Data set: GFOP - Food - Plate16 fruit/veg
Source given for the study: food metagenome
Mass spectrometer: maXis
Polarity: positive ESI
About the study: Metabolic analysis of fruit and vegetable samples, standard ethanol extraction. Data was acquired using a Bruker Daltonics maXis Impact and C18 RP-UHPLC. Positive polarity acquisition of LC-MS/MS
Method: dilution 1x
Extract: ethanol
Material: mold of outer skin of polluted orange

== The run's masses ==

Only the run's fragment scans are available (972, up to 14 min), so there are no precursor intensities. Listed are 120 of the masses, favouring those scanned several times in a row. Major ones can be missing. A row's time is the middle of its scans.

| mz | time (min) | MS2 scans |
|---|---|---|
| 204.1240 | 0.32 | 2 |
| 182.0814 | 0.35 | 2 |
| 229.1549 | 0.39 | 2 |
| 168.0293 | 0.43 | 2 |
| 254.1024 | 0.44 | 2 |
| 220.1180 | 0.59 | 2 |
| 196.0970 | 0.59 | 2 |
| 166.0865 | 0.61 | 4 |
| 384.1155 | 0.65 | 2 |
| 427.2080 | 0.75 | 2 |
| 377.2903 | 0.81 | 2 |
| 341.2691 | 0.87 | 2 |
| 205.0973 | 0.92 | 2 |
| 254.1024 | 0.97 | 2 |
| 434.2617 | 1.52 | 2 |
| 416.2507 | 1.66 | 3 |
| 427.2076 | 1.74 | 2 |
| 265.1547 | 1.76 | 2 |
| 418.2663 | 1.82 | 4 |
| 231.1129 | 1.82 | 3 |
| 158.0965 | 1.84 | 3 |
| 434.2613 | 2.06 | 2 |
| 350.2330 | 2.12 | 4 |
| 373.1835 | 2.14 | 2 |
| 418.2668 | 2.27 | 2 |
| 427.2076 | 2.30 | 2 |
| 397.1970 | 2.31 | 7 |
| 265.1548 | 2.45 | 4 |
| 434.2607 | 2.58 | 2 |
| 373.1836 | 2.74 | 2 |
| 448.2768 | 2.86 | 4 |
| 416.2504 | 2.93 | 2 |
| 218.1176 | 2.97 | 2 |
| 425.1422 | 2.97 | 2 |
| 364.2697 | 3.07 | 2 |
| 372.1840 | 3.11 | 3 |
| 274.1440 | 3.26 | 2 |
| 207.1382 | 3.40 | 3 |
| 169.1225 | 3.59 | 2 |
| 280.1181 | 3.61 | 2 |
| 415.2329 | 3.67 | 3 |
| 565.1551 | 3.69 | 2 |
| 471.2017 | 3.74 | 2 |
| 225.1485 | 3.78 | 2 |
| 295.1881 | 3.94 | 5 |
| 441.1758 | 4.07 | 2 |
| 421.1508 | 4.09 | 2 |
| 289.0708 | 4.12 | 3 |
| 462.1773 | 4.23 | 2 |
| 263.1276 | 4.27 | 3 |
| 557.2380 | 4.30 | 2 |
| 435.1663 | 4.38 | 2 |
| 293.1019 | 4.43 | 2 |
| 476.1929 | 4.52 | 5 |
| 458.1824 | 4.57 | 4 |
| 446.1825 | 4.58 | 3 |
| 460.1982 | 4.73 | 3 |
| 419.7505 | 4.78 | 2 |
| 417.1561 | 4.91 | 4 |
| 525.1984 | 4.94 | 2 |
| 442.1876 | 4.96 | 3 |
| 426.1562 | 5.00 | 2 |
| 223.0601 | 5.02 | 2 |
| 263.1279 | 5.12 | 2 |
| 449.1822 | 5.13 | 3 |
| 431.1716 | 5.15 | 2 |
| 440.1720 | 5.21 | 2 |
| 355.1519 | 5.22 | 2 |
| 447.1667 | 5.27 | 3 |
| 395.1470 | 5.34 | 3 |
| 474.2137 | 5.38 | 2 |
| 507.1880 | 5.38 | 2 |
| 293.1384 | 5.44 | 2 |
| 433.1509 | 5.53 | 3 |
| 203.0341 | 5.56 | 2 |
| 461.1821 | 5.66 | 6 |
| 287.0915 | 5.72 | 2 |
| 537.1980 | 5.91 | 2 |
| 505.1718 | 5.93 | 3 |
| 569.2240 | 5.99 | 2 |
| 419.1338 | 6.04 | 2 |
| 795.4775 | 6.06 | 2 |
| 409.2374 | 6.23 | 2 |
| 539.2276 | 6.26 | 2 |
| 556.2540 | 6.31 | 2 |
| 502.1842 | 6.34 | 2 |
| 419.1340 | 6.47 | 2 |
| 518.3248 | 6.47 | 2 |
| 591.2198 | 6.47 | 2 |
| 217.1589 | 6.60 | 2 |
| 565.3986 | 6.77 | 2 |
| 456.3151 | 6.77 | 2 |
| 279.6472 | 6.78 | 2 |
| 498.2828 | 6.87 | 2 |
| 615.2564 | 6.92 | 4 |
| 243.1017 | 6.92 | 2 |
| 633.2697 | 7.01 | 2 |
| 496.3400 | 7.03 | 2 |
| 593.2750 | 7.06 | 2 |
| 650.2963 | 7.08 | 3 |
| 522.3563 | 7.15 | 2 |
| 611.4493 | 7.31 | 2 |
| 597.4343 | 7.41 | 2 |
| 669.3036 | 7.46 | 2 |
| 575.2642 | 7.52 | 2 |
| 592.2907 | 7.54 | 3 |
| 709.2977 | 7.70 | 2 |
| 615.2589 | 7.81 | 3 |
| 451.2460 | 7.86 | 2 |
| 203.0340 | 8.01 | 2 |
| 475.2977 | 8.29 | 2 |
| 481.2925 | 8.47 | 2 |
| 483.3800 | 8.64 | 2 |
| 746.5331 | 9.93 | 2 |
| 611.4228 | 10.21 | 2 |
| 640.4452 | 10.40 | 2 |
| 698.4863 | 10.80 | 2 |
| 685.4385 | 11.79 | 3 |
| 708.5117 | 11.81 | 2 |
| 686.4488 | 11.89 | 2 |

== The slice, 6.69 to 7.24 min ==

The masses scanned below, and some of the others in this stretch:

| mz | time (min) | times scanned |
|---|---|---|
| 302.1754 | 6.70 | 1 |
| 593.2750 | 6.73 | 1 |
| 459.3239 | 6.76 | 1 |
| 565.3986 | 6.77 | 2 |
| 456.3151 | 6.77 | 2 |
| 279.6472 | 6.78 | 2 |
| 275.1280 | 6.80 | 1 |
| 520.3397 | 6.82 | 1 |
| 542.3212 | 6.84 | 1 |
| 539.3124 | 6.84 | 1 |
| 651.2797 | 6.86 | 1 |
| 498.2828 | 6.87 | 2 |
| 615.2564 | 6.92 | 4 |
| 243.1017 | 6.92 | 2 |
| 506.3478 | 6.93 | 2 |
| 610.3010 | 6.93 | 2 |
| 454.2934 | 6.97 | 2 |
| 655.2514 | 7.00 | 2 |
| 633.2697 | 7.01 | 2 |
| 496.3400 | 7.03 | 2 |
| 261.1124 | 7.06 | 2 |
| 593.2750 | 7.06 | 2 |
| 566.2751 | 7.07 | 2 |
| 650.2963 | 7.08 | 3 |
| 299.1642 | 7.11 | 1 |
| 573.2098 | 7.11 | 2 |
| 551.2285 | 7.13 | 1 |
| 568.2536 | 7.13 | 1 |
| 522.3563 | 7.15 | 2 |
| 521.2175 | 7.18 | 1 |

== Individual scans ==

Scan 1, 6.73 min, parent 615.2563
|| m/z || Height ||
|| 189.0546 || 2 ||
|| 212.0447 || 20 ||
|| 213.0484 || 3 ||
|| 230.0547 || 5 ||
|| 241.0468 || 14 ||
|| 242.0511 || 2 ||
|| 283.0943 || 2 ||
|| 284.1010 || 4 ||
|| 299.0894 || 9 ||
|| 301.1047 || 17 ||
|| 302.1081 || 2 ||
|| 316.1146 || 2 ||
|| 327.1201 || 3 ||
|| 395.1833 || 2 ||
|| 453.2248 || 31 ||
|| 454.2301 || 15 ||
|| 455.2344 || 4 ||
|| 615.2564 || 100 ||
Likely formula C34H40O9 ([M+Na]+, ion C34H40NaO9+). (p = 0.95).
Peak formulas, by exact mass: m/z 189.0546 C11H9O3+ | m/z 212.0447 C11H9NaO3+• | m/z 230.0547 C11H11NaO4+• | m/z 241.0468 C12H10NaO4+ | m/z 283.0943 C15H16NaO4+ | m/z 284.1010 C15H17NaO4+• | m/z 299.0894 C15H16NaO5+ | m/z 301.1047 C15H18NaO5+ | m/z 327.1201 C17H20NaO5+ | m/z 395.1833 C22H28NaO5+ | m/z 453.2248 C25H34NaO6+ | m/z 615.2564 C34H40NaO9+ precursor

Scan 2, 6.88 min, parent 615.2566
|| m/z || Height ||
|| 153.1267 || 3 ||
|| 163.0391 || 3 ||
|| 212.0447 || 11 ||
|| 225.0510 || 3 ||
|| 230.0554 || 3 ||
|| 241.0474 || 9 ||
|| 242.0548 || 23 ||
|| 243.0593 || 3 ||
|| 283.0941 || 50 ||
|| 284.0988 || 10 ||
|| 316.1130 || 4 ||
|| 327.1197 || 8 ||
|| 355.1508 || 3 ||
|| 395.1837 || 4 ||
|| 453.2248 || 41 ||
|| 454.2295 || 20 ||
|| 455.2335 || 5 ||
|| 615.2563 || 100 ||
Likely formula C34H40O9 ([M+Na]+, ion C34H40NaO9+). (p = 0.96).
Peak formulas, by exact mass: m/z 153.1267 C10H17O+ | m/z 163.0391 C9H7O3+ | m/z 212.0447 C11H9NaO3+• | m/z 241.0474 C12H10NaO4+ | m/z 242.0548 C12H11NaO4+• | m/z 283.0941 C15H16NaO4+ | m/z 327.1197 C17H20NaO5+ | m/z 355.1508 C19H24NaO5+ | m/z 395.1837 C22H28NaO5+ | m/z 453.2248 C25H34NaO6+ | m/z 615.2563 C34H40NaO9+ precursor

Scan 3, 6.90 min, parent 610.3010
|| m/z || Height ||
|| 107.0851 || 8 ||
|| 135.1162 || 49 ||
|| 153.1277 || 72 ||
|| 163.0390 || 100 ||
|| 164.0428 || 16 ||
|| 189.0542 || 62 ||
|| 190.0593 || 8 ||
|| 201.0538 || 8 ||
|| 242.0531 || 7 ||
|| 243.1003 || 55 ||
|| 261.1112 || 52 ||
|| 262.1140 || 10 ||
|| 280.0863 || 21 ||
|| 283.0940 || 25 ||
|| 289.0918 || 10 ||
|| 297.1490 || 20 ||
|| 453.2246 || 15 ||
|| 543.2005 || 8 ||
Appears at about the same time as scan 1, and together they fit one molecule, C34H40O9, as [M+Na]+ there and [M+NH4]+ here. So this ion is probably C34H44NO9+.
Peak formulas, by exact mass: m/z 107.0851 C8H11+ | m/z 135.1162 C10H15+ | m/z 153.1277 C10H17O+ | m/z 163.0390 C9H7O3+ | m/z 189.0542 C11H9O3+ | m/z 201.0538 C12H9O3+ | m/z 261.1112 C15H17O4+ | m/z 289.0918 C12H17O8+ | m/z 297.1490 C19H21O3+

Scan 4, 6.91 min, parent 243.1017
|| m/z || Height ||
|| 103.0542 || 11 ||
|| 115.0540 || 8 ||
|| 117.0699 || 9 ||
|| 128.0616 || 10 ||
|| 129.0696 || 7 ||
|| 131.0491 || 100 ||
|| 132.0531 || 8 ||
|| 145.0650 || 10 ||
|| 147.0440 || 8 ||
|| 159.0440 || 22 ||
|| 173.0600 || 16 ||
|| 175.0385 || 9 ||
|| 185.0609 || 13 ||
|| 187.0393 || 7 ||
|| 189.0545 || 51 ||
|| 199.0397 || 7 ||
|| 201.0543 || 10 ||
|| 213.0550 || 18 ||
The ion is C15H15O3+. (p = 1.00). Class: Coumarins and derivatives.
Peak formulas, by exact mass: m/z 103.0542 C8H7+ | m/z 115.0540 C9H7+ | m/z 117.0699 C9H9+ | m/z 128.0616 C10H8+• | m/z 129.0696 C10H9+ | m/z 131.0491 C9H7O+ | m/z 145.0650 C10H9O+ loss of C5H6O2 | m/z 147.0440 C9H7O2+ loss of C6H8O | m/z 159.0440 C10H7O2+ loss of C5H8O | m/z 173.0600 C11H9O2+ loss of C4H6O | m/z 175.0385 C10H7O3+ loss of C5H8 | m/z 187.0393 C11H7O3+ loss of C4H8 | m/z 189.0545 C11H9O3+ loss of C4H6 | m/z 199.0397 C12H7O3+ loss of C3H8 | m/z 201.0543 C12H9O3+ loss of C3H6 | m/z 213.0550 C13H9O3+ loss of C2H6

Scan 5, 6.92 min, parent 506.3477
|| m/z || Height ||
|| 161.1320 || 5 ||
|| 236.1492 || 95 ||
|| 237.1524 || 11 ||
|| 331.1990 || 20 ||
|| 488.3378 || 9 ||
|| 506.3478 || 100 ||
[M+H]+ of LDGTS 19:5, C29H47NO6 (rule-based lipid annotation). The chain is known only by its carbons and double bonds.
Peak formulas, by exact mass: m/z 161.1320 C12H17+ | m/z 236.1492 C10H22NO5+ | m/z 488.3378 C29H46NO5+ loss of H2O | m/z 506.3478 C29H48NO6+ precursor

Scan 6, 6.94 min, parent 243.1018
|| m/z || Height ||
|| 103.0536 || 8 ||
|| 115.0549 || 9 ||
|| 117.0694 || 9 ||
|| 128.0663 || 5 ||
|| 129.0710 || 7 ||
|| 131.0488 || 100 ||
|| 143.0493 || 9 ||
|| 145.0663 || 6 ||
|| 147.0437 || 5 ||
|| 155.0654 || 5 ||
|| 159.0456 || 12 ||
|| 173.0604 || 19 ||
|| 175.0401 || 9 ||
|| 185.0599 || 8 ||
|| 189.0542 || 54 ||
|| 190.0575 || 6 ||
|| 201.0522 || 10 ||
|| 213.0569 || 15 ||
The ion is C15H15O3+. (p = 1.00). Class: Coumarins and derivatives.
Peak formulas, by exact mass: m/z 103.0536 C8H7+ | m/z 115.0549 C9H7+ | m/z 117.0694 C9H9+ | m/z 131.0488 C9H7O+ | m/z 143.0493 C10H7O+ | m/z 147.0437 C9H7O2+ loss of C6H8O | m/z 173.0604 C11H9O2+ loss of C4H6O | m/z 185.0599 C12H9O2+ loss of C3H6O | m/z 189.0542 C11H9O3+ loss of C4H6

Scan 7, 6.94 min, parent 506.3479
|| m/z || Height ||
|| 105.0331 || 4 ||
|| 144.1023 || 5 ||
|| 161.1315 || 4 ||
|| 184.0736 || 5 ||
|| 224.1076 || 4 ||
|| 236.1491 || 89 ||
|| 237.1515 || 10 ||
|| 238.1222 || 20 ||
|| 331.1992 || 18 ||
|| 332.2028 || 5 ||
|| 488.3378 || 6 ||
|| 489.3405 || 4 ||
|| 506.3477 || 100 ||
Fragments are those of a lyso-DGTS or lyso-DGTA betaine lipid. Mass fits LDGTS 19:5, C29H47NO6, as [M+H]+. Double-bond position and branching are not determined.
Peak formulas, by exact mass: m/z 105.0331 C7H5O+ | m/z 144.1023 C7H14NO2+ | m/z 224.1076 C15H14NO+ | m/z 236.1491 C10H22NO5+ | m/z 238.1222 C16H16NO+ | m/z 488.3378 C29H46NO5+ loss of H2O | m/z 506.3477 C29H48NO6+ precursor

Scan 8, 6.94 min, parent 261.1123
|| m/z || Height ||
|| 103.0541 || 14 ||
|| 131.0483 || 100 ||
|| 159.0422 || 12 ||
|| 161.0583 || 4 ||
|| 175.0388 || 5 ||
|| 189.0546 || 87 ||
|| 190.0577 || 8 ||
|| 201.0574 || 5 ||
The ion is C15H17O4+. Another ion of the same compound would help confirm this. (p = 0.98).
Peak formulas, by exact mass: m/z 103.0541 C8H7+ | m/z 131.0483 C9H7O+ | m/z 175.0388 C10H7O3+ loss of C5H10O | m/z 189.0546 C11H9O3+ loss of C4H8O

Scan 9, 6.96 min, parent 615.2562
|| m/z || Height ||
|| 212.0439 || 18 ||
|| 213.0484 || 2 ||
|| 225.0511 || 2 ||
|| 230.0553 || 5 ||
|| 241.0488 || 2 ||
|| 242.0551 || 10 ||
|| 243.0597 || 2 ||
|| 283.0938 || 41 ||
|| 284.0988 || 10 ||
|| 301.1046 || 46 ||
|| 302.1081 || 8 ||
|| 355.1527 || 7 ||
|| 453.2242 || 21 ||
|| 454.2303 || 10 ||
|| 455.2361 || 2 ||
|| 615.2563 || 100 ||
Likely formula C34H40O9 ([M+Na]+, ion C34H40NaO9+). (p = 0.98).
Peak formulas, by exact mass: m/z 212.0439 C11H9NaO3+• | m/z 241.0488 C14H9O4+ | m/z 242.0551 C12H11NaO4+• | m/z 283.0938 C15H16NaO4+ | m/z 301.1046 C15H18NaO5+ | m/z 355.1527 C19H24NaO5+ | m/z 453.2242 C25H34NaO6+ | m/z 615.2563 C34H40NaO9+ precursor

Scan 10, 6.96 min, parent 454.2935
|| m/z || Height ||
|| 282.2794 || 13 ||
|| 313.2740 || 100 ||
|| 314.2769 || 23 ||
Level 3: LPE 16:0 | C21H44NO7P | [M+H]+. Branching and the place of the chain on the backbone are not determined.
Peak formulas, by exact mass: m/z 282.2794 C18H36NO+ | m/z 313.2740 C19H37O3+

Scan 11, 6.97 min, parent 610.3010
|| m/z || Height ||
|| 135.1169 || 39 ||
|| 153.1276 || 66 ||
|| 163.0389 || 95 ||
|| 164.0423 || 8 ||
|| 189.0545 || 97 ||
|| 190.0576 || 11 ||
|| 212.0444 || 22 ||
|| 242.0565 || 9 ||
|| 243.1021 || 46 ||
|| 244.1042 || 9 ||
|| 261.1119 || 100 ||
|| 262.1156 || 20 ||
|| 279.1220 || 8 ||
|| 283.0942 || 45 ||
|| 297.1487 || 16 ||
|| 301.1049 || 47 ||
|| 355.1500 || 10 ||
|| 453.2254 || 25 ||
This mass peaks at the same time as that of scan 1, and the two masses fit one molecule, C34H40O9, as [M+Na]+ there and [M+NH4]+ here. So this ion is probably C34H44NO9+.
Peak formulas, by exact mass: m/z 135.1169 C10H15+ | m/z 153.1276 C10H17O+ | m/z 163.0389 C9H7O3+ | m/z 189.0545 C11H9O3+ | m/z 243.1021 C15H15O3+ | m/z 261.1119 C15H17O4+ | m/z 279.1220 C15H19O5+ | m/z 297.1487 C19H21O3+

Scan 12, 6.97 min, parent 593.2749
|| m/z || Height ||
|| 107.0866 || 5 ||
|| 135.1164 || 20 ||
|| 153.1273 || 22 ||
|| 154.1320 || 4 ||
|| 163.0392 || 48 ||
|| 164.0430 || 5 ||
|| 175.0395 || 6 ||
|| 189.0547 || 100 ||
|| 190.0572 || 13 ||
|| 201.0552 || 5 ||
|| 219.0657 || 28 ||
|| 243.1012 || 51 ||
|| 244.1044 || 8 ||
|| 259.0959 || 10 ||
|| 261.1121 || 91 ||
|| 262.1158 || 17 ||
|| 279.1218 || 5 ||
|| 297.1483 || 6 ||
Tentative composition C34H41O9+. (p = 0.66).
Peak formulas, by exact mass: m/z 135.1164 C10H15+ | m/z 153.1273 C10H17O+ | m/z 163.0392 C9H7O3+ | m/z 175.0395 C10H7O3+ | m/z 189.0547 C11H9O3+ | m/z 201.0552 C12H9O3+ | m/z 219.0657 C12H11O4+ | m/z 243.1012 C15H15O3+ | m/z 259.0959 C15H15O4+ | m/z 261.1121 C15H17O4+ | m/z 279.1218 C15H19O5+ | m/z 297.1483 C19H21O3+

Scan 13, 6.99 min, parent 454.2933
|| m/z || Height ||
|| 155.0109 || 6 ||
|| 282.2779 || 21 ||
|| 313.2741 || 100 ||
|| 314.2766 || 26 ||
LPE 16:0, C21H44NO7P, [M+H]+; lysophosphatidylethanolamine by its class-specific fragments.
Peak formulas, by exact mass: m/z 155.0109 C3H8O5P+ | m/z 313.2741 C19H37O3+

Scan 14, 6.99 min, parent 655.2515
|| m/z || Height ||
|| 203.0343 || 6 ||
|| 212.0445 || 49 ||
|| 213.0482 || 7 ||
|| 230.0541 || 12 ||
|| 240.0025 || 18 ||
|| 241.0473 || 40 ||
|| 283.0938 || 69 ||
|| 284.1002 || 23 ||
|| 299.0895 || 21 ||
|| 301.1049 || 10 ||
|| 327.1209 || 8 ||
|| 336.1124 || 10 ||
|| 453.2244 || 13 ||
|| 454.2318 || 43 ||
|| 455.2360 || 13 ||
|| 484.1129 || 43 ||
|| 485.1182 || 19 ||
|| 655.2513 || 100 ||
Likely formula C36H40O10 ([M+Na]+, ion C36H40NaO10+). (p = 0.76).
Candidates for C36H40O10 [M+Na]+, with the chance of each: COc1ccc2ccc(=O)oc2c1CC1OC2(C=Cc3c(cc4occc4c3OCC=C(C)CCC(O)C(C)(C)O)O2)OC1(C)C (in silico) 0.15 | something else 0.85
Peak formulas, by exact mass: m/z 203.0343 C11H7O4+ | m/z 212.0445 C11H9NaO3+• | m/z 230.0541 C11H11NaO4+• | m/z 241.0473 C12H10NaO4+ | m/z 283.0938 C15H16NaO4+ | m/z 299.0895 C15H16NaO5+ | m/z 301.1049 C15H18NaO5+ | m/z 327.1209 C17H20NaO5+ | m/z 336.1124 C22H17NaO2+• | m/z 453.2244 C25H34NaO6+ | m/z 484.1129 C26H21NaO8+• | m/z 655.2513 C36H40NaO10+ precursor

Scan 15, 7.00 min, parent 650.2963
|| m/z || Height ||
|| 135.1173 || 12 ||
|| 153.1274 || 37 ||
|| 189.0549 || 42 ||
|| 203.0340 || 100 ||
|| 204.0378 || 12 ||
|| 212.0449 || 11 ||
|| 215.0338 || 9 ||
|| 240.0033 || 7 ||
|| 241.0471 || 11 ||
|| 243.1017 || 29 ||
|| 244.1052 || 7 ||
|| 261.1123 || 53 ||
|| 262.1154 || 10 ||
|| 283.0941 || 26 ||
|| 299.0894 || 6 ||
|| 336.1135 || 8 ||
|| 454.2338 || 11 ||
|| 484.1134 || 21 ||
Comes out with scan 14, and together they fit one molecule, C36H40O10, as [M+Na]+ there and [M+NH4]+ here. So this ion is probably C36H44NO10+.
Peak formulas, by exact mass: m/z 135.1173 C10H15+ | m/z 153.1274 C10H17O+ | m/z 189.0549 C11H9O3+ | m/z 203.0340 C11H7O4+ | m/z 215.0338 C12H7O4+ | m/z 243.1017 C15H15O3+ | m/z 261.1123 C15H17O4+ | m/z 454.2338 C27H34O6+•

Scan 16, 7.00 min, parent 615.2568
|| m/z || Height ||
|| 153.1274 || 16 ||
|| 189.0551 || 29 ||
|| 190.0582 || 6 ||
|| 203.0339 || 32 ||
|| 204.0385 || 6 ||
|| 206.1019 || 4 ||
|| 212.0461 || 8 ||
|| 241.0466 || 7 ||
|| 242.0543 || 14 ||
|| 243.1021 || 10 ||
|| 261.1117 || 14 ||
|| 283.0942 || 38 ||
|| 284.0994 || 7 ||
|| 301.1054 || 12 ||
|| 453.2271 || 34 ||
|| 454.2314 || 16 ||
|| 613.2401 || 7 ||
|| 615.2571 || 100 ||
Likely formula C34H40O9 ([M+Na]+, ion C34H40NaO9+). (p = 0.94).
Peak formulas, by exact mass: m/z 153.1274 C10H17O+ | m/z 189.0551 C11H9O3+ | m/z 203.0339 C11H7O4+ | m/z 212.0461 C13H8O3+• | m/z 241.0466 C12H10NaO4+ | m/z 242.0543 C12H11NaO4+• | m/z 243.1021 C15H15O3+ | m/z 261.1117 C15H17O4+ | m/z 283.0942 C15H16NaO4+ | m/z 301.1054 C15H18NaO5+ | m/z 453.2271 C27H33O6+ | m/z 615.2571 C34H40NaO9+ precursor

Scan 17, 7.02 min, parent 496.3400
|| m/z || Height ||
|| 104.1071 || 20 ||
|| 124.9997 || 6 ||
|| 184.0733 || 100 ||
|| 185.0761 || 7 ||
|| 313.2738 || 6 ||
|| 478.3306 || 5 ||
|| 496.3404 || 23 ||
Fragments are those of a lysophosphatidylcholine. Mass fits LPC 16:0, C24H50NO7P, as [M+H]+. Branching and the place of the chain on the backbone are not determined.
Peak formulas, by exact mass: m/z 104.1071 C5H14NO+ | m/z 124.9997 C2H6O4P+ | m/z 184.0733 C5H15NO4P+ | m/z 313.2738 C19H37O3+ | m/z 478.3306 C24H49NO6P+ loss of H2O | m/z 496.3404 C24H51NO7P+ precursor

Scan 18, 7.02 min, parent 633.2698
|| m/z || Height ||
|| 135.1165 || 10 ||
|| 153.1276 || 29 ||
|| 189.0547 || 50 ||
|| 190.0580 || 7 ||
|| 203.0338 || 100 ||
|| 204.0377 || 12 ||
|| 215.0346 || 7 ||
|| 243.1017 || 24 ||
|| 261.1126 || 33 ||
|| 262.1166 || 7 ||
Appears at about the same time as scan 14, and together they fit one molecule, C36H40O10, as [M+Na]+ there and [M+H]+ here. So this ion is probably C36H41O10+.
Candidates for C36H40O10 [M+H]+, with the chance of each: COc1ccc2ccc(=O)oc2c1CC(O)C(C)(C)OC(CCC(C)=CCOc1c2ccoc2cc2oc(=O)ccc12)C(C)(C)O (in silico) 0.13 | something else 0.87
Peak formulas, by exact mass: m/z 135.1165 C10H15+ | m/z 153.1276 C10H17O+ | m/z 189.0547 C11H9O3+ | m/z 203.0338 C11H7O4+ | m/z 215.0346 C12H7O4+ | m/z 243.1017 C15H15O3+ | m/z 261.1126 C15H17O4+

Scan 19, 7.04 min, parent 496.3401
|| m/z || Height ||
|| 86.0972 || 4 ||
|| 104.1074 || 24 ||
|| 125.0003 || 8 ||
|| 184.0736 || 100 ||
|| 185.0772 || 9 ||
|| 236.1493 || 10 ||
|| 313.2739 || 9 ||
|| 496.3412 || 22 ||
Lipid: LPC 16:0 (C24H50NO7P, [M+H]+).
Peak formulas, by exact mass: m/z 86.0972 C5H12N+ | m/z 104.1074 C5H14NO+ | m/z 125.0003 C2H6O4P+ | m/z 184.0736 C5H15NO4P+ | m/z 313.2739 C19H37O3+ | m/z 496.3412 C24H51NO7P+ precursor

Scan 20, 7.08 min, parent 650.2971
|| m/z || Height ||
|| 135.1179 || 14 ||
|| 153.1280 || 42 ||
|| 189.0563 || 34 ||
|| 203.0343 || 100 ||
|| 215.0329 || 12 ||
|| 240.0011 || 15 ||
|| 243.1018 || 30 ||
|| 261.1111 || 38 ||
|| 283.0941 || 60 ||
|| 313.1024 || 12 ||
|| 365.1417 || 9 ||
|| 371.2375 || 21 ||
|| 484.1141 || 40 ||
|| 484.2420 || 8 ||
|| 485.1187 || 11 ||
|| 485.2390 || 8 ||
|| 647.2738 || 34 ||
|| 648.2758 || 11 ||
Comes out with scan 14, and the two masses fit one molecule, C36H40O10, as [M+Na]+ there and [M+NH4]+ here. So this ion is probably C36H44NO10+.

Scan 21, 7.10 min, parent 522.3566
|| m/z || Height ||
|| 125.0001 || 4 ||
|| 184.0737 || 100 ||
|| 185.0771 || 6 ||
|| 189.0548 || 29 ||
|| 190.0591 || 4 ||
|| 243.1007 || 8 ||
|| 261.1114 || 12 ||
The ion is C26H53NO7P+. (p = 1.00). Class: Glycerophospholipids.
Peak formulas, by exact mass: m/z 125.0001 C2H6O4P+ | m/z 184.0737 C5H15NO4P+ | m/z 189.0548 C11H9O3+ | m/z 243.1007 C15H15O3+ | m/z 261.1114 C15H17O4+

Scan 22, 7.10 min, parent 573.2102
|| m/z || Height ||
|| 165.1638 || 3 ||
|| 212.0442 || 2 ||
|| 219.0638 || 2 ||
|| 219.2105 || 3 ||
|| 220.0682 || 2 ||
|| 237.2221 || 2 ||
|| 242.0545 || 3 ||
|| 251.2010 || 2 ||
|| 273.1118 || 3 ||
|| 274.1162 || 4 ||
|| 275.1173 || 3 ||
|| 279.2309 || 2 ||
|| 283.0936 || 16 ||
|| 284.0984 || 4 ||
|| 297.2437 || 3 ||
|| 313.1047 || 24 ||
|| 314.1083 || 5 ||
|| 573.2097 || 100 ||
Tentative composition C31H34NaO9+. Another ion of the same compound would help confirm this. (p = 0.75).
Peak formulas, by exact mass: m/z 165.1638 C12H21+ | m/z 219.0638 C10H12NaO4+ | m/z 219.2105 C16H27+ | m/z 242.0545 C12H11NaO4+• | m/z 251.2010 C16H27O2+ | m/z 273.1118 C16H17O4+ | m/z 283.0936 C15H16NaO4+ | m/z 313.1047 C16H18NaO5+ | m/z 573.2097 C31H34NaO9+ precursor

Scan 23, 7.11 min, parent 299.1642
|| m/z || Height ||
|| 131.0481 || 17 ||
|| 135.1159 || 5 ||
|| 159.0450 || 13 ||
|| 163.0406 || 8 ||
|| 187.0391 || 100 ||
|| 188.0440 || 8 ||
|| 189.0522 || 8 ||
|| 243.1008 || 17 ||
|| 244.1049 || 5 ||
Tentative composition C19H23O3+. The call may need more than this one scan. (p = 0.72).
Candidates for C19H22O3 [M+H]+, with the chance of each: 8-(3',3'-dimethylallyl)-7-(3',3'-dimethylallyloxy)coumarin, CC(C)=CCOc1ccc2ccc(=O)oc2c1CC=C(C)C 0.20 | something else 0.80
Peak formulas, by exact mass: m/z 135.1159 C10H15+ | m/z 159.0450 C10H7O2+ | m/z 187.0391 C11H7O3+ | m/z 243.1008 C15H15O3+ loss of C4H8

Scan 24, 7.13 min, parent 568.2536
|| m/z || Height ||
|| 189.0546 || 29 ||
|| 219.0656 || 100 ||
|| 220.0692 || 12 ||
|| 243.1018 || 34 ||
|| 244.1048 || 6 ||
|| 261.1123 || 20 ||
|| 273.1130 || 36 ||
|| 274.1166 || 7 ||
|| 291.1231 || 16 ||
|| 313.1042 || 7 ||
Tentative composition C31H38NO9+. Another ion of the same compound would help confirm this. (p = 0.71).
Peak formulas, by exact mass: m/z 189.0546 C11H9O3+ | m/z 219.0656 C12H11O4+ | m/z 243.1018 C15H15O3+ | m/z 261.1123 C15H17O4+ | m/z 273.1130 C16H17O4+ | m/z 291.1231 C16H19O5+

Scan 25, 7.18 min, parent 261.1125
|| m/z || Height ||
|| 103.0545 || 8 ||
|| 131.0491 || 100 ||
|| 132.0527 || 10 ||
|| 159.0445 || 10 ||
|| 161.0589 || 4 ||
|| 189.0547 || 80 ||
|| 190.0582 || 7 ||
The ion is C15H17O4+. (p = 1.00). Class: Coumarins and derivatives.
Peak formulas, by exact mass: m/z 103.0545 C8H7+ | m/z 131.0491 C9H7O+ | m/z 159.0445 C10H7O2+ | m/z 161.0589 C10H9O2+ | m/z 189.0547 C11H9O3+ loss of C4H8O

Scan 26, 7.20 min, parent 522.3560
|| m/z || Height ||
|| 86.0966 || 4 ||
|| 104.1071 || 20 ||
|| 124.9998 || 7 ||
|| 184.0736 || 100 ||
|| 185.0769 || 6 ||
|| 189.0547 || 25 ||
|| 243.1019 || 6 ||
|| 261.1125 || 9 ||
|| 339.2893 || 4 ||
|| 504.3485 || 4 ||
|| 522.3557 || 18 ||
Lipid: LPC 18:1 (C26H52NO7P, [M+H]+).
Peak formulas, by exact mass: m/z 86.0966 C5H12N+ | m/z 104.1071 C5H14NO+ | m/z 124.9998 C2H6O4P+ | m/z 184.0736 C5H15NO4P+ | m/z 189.0547 C11H9O3+ | m/z 243.1019 C15H15O3+ | m/z 261.1125 C15H17O4+ | m/z 339.2893 C21H39O3+ | m/z 522.3557 C26H53NO7P+ precursor

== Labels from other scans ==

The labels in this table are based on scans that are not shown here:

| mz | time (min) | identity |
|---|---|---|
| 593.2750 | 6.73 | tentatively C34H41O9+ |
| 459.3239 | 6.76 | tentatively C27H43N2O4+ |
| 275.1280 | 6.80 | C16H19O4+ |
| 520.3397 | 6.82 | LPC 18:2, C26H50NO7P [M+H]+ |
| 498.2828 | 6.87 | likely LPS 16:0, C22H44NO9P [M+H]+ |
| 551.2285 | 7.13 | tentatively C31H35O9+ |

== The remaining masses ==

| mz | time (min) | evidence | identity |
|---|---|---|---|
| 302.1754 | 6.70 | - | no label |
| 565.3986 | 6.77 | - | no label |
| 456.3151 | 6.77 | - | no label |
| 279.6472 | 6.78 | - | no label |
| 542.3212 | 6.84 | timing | probably [M+Na]+ of the molecule that gives 520.3397 (LPC 18:2) |
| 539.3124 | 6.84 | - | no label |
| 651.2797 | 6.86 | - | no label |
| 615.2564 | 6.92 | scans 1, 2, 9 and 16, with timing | probably [M+Na]+ of the molecule that gives 610.3010 (C34H40O9) |
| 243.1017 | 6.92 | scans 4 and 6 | C15H15O3+ |
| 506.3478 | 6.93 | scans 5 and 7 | LDGTS 19:5, C29H47NO6 [M+H]+ |
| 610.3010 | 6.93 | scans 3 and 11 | probably C34H40O9 [M+NH4]+ |
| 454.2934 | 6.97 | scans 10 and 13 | LPE 16:0, C21H44NO7P [M+H]+ |
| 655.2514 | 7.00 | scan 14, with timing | probably [M+Na]+ of the molecule that gives 650.2963 (C36H40O10) |
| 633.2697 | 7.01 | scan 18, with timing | probably [M+H]+ of the molecule that gives 650.2963 (C36H40O10) |
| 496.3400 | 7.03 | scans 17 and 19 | LPC 16:0, C24H50NO7P [M+H]+ |
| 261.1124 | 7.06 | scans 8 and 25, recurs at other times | probably C15H17O4+ (perhaps background, or a peak's tail) |
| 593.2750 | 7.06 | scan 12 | tentatively C34H41O9+ |
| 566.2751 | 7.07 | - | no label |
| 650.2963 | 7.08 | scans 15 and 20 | probably C36H40O10 [M+NH4]+ |
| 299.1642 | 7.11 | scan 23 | tentatively C19H23O3+ |
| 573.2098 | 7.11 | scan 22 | tentatively C31H34NaO9+ |
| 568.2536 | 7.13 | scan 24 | tentatively C31H38NO9+ |
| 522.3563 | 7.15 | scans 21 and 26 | LPC 18:1, C26H52NO7P [M+H]+ |
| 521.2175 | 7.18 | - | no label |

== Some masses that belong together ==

- At 6.82 min, 2 masses probably come from one molecule, LPC 18:2 (C26H50NO7P): 520.3397 [M+H]+ and 542.3212 [M+Na]+.
- At 6.93 min, 2 masses probably come from one molecule, C34H40O9: 610.3010 [M+NH4]+ and 615.2564 [M+Na]+.
- At 7.08 min, 3 masses probably come from one molecule, C36H40O10: 650.2963 [M+NH4]+, 633.2697 [M+H]+ and 655.2514 [M+Na]+.